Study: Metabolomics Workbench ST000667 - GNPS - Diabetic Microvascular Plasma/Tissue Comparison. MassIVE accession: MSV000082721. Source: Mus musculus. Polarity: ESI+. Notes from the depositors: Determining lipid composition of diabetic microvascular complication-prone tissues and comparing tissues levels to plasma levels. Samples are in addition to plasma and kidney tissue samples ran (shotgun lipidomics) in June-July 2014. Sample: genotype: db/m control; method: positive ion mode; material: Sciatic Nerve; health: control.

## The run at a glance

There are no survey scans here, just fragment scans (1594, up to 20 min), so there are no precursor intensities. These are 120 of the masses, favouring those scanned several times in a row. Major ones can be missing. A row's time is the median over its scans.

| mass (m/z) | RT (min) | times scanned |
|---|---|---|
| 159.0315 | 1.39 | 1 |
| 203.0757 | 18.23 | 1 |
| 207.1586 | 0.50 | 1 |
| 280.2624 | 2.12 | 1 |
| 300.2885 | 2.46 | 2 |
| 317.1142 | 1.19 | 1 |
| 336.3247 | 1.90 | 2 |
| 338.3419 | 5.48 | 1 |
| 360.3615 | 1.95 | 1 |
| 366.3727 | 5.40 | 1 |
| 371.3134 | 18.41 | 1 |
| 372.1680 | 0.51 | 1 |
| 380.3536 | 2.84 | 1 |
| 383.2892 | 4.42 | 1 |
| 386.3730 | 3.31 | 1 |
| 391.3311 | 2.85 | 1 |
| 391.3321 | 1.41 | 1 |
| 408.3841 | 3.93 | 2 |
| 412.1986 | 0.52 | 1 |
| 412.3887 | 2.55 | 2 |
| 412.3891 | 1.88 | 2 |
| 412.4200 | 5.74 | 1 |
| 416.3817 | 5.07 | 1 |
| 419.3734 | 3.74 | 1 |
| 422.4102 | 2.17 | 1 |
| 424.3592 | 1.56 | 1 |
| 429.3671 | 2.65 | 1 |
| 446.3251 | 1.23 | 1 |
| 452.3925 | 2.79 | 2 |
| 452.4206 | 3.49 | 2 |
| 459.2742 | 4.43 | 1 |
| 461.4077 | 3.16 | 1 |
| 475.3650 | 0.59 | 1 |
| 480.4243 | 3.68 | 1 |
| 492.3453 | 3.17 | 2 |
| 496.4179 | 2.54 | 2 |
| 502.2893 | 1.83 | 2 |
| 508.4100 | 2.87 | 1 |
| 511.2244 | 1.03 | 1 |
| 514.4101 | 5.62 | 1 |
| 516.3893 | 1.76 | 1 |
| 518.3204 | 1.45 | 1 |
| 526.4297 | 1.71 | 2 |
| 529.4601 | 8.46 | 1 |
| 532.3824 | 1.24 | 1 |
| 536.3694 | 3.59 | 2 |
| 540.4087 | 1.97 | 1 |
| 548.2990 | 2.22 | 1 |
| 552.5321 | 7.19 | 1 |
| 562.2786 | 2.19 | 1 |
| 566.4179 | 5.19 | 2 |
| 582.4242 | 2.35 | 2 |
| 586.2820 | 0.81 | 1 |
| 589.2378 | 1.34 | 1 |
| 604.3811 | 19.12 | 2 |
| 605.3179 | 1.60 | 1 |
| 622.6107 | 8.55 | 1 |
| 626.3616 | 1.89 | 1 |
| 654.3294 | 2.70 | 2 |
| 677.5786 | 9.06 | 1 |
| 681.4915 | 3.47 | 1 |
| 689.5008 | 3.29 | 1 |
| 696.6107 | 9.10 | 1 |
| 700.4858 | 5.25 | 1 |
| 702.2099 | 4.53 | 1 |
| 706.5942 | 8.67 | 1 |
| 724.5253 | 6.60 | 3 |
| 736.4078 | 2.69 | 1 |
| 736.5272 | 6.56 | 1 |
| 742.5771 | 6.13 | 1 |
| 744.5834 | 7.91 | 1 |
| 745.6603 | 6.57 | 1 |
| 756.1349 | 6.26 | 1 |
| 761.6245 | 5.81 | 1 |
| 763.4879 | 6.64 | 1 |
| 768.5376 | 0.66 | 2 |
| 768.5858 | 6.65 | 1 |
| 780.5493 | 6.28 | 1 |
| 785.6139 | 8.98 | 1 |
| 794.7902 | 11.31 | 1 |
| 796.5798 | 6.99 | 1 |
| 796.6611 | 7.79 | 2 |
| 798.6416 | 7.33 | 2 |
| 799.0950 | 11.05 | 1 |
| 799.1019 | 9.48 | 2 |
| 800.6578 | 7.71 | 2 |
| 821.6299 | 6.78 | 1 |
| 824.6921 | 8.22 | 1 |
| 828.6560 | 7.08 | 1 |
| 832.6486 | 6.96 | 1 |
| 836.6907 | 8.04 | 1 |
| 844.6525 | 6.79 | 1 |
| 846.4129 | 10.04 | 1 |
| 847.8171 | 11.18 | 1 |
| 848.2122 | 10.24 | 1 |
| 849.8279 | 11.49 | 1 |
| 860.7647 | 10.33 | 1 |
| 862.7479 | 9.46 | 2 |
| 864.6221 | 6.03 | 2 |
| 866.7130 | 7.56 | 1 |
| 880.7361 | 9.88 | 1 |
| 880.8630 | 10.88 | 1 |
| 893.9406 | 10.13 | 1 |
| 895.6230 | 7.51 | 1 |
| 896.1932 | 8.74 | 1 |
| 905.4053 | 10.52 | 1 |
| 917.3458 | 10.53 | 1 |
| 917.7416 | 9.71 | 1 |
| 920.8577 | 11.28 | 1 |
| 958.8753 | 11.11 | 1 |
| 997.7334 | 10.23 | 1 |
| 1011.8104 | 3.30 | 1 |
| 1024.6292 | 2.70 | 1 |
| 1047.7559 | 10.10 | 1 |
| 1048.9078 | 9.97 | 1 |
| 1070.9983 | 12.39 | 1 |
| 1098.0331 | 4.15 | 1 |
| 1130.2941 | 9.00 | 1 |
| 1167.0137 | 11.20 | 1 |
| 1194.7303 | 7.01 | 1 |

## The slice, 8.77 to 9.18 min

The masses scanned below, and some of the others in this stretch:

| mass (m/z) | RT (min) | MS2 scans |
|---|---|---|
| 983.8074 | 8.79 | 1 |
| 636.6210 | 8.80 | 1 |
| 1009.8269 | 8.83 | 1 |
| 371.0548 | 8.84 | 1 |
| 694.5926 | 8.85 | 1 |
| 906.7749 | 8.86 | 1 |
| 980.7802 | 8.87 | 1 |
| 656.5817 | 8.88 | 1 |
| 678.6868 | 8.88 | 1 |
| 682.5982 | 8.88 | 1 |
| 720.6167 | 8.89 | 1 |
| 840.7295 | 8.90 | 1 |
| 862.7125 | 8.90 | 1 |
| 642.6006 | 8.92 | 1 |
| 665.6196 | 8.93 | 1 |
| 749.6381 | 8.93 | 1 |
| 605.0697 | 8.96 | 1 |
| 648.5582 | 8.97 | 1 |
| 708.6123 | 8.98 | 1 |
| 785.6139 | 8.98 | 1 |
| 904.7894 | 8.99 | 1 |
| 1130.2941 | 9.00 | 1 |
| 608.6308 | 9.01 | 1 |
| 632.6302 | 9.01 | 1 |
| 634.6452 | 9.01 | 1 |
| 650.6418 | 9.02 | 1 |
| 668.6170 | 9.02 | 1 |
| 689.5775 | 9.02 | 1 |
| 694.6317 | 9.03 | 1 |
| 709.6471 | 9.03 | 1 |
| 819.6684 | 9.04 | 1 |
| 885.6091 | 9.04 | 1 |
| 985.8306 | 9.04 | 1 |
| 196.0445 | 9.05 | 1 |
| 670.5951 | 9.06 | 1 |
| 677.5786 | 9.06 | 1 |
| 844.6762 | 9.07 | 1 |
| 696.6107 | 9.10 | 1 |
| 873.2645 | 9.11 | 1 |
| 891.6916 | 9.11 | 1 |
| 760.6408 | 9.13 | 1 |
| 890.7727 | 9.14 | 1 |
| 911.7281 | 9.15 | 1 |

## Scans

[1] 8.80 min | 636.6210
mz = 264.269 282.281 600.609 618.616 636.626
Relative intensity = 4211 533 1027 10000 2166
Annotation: Likely formula C41H81NO3 ([M+H]+, ion C41H82NO3+). (p = 0.99). Class: Sphingolipids.
Peaks: 264.269 C18H34N+ | 282.281 C18H36NO+ | 600.609 C41H78NO+ (2 H2O lost) | 618.616 C41H80NO2+ (H2O lost) | 636.626 precursor

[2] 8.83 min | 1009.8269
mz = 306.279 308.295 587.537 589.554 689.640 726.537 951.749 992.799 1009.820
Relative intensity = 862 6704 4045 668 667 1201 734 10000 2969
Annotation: Best ion formula, uncertain: C59H114N2O8P+. (p = 0.65).
Peaks: 306.279 C20H36NO+ | 308.295 C20H38NO+ | 951.749 C55H104N2O8P+ (C4H10 lost) | 992.799 C59H111NO8P+ (NH3 lost) | 1009.820 precursor
Possible structures for C59H110NO8P [M+NH4]+ (probability): CCCCCC=CCC=CCCCCCCCC(=O)OC(COCCCCCCCCC=CCCCCCCCC)COP(=O)(O)OCCNC(=O)CCCCCCCC=CCCCCCCCC, p=0.26 | something else, p=0.74

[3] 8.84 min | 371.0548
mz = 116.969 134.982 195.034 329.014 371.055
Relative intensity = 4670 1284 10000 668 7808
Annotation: Likely metal adduct ion. This scan alone may not settle the call. (p = 0.71)

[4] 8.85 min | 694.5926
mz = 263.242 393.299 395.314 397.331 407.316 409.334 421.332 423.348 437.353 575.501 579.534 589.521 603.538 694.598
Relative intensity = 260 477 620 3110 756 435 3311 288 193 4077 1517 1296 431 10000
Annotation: Likely formula C42H76O6 ([M+NH4]+, ion C42H80NO6+). (p = 0.96). Class: Glycerolipids.
Peaks: 393.299 C24H41O4+ | 395.314 C24H43O4+ | 397.331 C24H45O4+ | 407.316 C25H43O4+ | 409.334 C25H45O4+ | 421.332 C26H45O4+ | 423.348 C26H47O4+ | 575.501 C37H67O4+ (C5H13NO2 lost) | 579.534 C37H71O4+ (C5H9NO2 lost) | 589.521 C38H69O4+ (C4H11NO2 lost) | 694.598 precursor

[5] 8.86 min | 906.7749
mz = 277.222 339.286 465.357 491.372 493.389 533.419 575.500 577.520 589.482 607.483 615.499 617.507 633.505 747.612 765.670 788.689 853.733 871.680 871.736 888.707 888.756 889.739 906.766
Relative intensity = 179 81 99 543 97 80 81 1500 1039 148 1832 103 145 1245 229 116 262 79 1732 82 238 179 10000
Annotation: Level 3: C55H100O8 | [M+NH4]+ | TG 52:3;O2 or isomer. Class: triacylglycerol.
Peaks: 491.372 C30H51O5+ | 493.389 C30H53O5+ | 533.419 C33H57O5+ | 589.482 C37H65O5+ | 747.612 C46H83O7+ (C9H21NO lost) | 906.766 precursor

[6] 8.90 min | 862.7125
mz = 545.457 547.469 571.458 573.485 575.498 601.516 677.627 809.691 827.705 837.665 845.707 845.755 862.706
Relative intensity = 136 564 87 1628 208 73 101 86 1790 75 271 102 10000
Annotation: Composition C50H97NNaO8+; not identified further. (p = 0.93). Class: Sphingolipids. Another ion of the same compound would help confirm this.
Peaks: 545.457 C33H62NaO4+ | 573.485 C35H66NaO4+ | 575.498 C35H68NaO4+ | 601.516 C37H70NaO4+ | 677.627 C47H81O2+ | 809.691 C49H93O8+ (CH4NNa lost) | 862.706 precursor

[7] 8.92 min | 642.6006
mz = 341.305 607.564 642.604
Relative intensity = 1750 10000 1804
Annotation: Best ion formula, uncertain: C39H80NO5+.
Peaks: 341.305 C21H41O3+ | 607.564 C39H75O4+ (H2O + NH3 lost) | 642.604 precursor

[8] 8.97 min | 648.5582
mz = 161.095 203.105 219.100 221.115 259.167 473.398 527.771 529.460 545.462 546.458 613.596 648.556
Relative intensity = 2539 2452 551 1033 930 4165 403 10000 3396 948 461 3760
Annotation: Best ion formula, uncertain: C40H74NO5+. (p = 0.59).
Peaks: 203.105 C13H15O2+ | 219.100 C13H15O3+ | 473.398 C31H53O3+ (C9H21NO2 lost) | 529.460 C35H61O3+ (C5H13NO2 lost) | 648.556 precursor

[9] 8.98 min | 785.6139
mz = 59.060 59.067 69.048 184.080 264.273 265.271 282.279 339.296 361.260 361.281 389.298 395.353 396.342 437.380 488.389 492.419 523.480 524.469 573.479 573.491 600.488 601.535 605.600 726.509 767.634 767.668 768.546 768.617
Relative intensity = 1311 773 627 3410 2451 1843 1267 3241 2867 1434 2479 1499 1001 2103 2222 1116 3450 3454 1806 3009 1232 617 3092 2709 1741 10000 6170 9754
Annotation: Best ion formula, uncertain: C44H86N2O7P+. This scan alone may not settle the call. (p = 0.71).
Peaks: 59.060 C2H7N2+ | 282.279 C18H36NO+ | 488.389 C27H55NO4P+ | 492.419 C27H59NO4P+ | 523.480 C32H63N2O3+ | 524.469 C32H62NO4+ | 573.479 C32H66N2O4P+ | 573.491 C37H65O4+ | 605.600 C39H77N2O2+ (C5H9O5P lost) | 768.617 C44H85N2O6P+•

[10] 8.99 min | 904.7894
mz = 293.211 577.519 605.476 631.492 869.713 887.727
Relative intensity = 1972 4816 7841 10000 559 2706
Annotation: Best ion formula, uncertain: C56H106NO7+. (p = 0.57).
Peaks: 293.211 C18H29O3+ | 577.519 C37H69O4+ | 605.476 C37H65O6+

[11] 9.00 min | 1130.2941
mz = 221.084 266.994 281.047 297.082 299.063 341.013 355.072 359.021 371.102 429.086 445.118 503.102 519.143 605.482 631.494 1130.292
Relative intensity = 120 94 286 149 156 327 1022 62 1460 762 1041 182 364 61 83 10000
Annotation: Likely siloxane background ion. (p = 0.95)

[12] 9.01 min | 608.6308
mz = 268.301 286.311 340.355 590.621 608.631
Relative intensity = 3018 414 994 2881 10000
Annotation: Likely formula C40H81NO2 ([M+H]+, ion C40H82NO2+). (p = 1.00). Class: Fatty Acyls.
Peaks: 268.301 C18H38N+ | 286.311 C18H40NO+ | 590.621 C40H80NO+ (H2O lost) | 608.631 precursor

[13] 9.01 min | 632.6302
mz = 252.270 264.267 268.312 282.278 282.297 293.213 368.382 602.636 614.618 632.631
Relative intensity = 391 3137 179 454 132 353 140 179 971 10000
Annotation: Composition C42H82NO2+; not identified further. Another ion of the same compound would help confirm this.

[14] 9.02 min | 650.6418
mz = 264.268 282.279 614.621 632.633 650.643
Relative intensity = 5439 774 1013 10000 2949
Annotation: ceramide; Cer 18:1;O2/24:0; C42H83NO3; [M+H]+.
Peaks: 264.268 C18H34N+ | 282.279 C18H36NO+ | 614.621 C42H80NO+ (2 H2O lost) | 632.633 C42H82NO2+ (H2O lost) | 650.643 precursor

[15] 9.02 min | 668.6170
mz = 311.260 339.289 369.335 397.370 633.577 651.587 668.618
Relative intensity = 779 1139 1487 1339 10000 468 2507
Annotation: Composition C41H82NO5+; not identified further.

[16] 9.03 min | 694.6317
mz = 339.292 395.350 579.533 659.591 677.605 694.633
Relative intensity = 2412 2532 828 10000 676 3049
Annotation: Composition C43H84NO5+; not identified further.

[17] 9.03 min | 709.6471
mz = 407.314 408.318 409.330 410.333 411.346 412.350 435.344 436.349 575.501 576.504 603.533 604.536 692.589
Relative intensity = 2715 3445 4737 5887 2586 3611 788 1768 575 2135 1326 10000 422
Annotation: Best ion formula, uncertain: C43H85N2O5+. Another ion of the same compound would help confirm this.

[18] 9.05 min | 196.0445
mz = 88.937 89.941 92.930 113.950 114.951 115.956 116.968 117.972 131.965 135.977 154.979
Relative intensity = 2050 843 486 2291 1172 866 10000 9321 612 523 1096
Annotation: Likely inorganic or metal-containing ion. (p = 0.80)

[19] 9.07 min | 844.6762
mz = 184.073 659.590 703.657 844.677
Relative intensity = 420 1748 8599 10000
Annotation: Composition C48H95NO8P+; not identified further. (p = 1.00). Class: Glycerophospholipids.
Peaks: 184.073 C5H15NO4P+ | 703.657 C46H87O4+ (C2H8NO4P lost) | 844.677 precursor

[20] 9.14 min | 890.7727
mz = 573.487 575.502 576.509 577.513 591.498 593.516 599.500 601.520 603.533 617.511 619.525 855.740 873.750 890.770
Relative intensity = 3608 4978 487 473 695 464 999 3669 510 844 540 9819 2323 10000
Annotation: Neutral losses: NH3 to 873.750, H2O + NH3 to 855.740. No confident formula. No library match.

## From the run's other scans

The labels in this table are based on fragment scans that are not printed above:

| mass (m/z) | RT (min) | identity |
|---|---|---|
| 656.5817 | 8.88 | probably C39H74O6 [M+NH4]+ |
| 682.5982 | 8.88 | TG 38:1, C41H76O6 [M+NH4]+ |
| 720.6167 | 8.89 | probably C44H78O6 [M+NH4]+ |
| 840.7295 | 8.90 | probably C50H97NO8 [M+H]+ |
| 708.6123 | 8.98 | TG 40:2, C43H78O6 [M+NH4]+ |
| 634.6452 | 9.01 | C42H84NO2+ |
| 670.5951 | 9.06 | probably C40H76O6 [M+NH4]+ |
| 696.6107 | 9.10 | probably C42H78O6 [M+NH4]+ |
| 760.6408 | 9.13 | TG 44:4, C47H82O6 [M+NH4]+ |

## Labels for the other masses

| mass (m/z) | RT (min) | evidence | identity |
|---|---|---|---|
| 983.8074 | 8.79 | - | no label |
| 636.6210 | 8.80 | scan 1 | probably C41H81NO3 [M+H]+ |
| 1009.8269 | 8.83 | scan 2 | tentatively C59H114N2O8P+ |
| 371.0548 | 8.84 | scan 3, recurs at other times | probably a metal adduct ion (perhaps background, or a peak's tail) |
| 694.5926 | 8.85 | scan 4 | probably C42H76O6 [M+NH4]+ |
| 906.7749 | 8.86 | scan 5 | tentatively TG 52:3;O2 or an isomer, C55H100O8 [M+NH4]+ |
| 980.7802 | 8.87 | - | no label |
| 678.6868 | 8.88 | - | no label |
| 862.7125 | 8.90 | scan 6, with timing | probably [M+Na]+ of the molecule that gives 840.7295 (C50H97NO8) |
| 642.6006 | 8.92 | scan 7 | tentatively C39H80NO5+ |
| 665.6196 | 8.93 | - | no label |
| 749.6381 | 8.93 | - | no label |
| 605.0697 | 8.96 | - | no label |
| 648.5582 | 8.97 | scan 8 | tentatively C40H74NO5+ |
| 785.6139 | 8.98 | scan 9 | tentatively C44H86N2O7P+ |
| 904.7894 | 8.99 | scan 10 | tentatively C56H106NO7+ |
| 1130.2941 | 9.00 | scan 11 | probably a siloxane background ion |
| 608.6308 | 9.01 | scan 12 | probably C40H81NO2 [M+H]+ |
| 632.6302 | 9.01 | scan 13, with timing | probably [M+H-H2O]+ of the molecule that gives 650.6418 (Cer 18:1;O2/24:0) |
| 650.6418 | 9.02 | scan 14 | Cer 18:1;O2/24:0, C42H83NO3 [M+H]+ |
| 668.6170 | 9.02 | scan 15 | probably C41H82NO5+ |
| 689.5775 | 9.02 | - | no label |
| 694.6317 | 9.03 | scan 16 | probably C43H84NO5+ |
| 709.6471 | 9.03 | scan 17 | tentatively C43H85N2O5+ |
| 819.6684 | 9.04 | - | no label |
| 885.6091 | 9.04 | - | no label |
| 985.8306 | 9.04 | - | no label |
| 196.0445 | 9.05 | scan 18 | probably an inorganic or metal-containing ion |
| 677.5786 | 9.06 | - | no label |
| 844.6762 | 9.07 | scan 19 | C48H95NO8P+ |
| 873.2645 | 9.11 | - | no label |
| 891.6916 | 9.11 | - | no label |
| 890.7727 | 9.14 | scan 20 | no label |
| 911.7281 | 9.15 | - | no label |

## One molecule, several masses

- At 8.90 min, 2 masses probably come from one molecule, C50H97NO8: 840.7295 [M+H]+ and 862.7125 [M+Na]+.
- At 9.02 min, 2 masses probably come from one molecule, Cer 18:1;O2/24:0 (C42H83NO3): 650.6418 [M+H]+ and 632.6302 [M+H-H2O]+.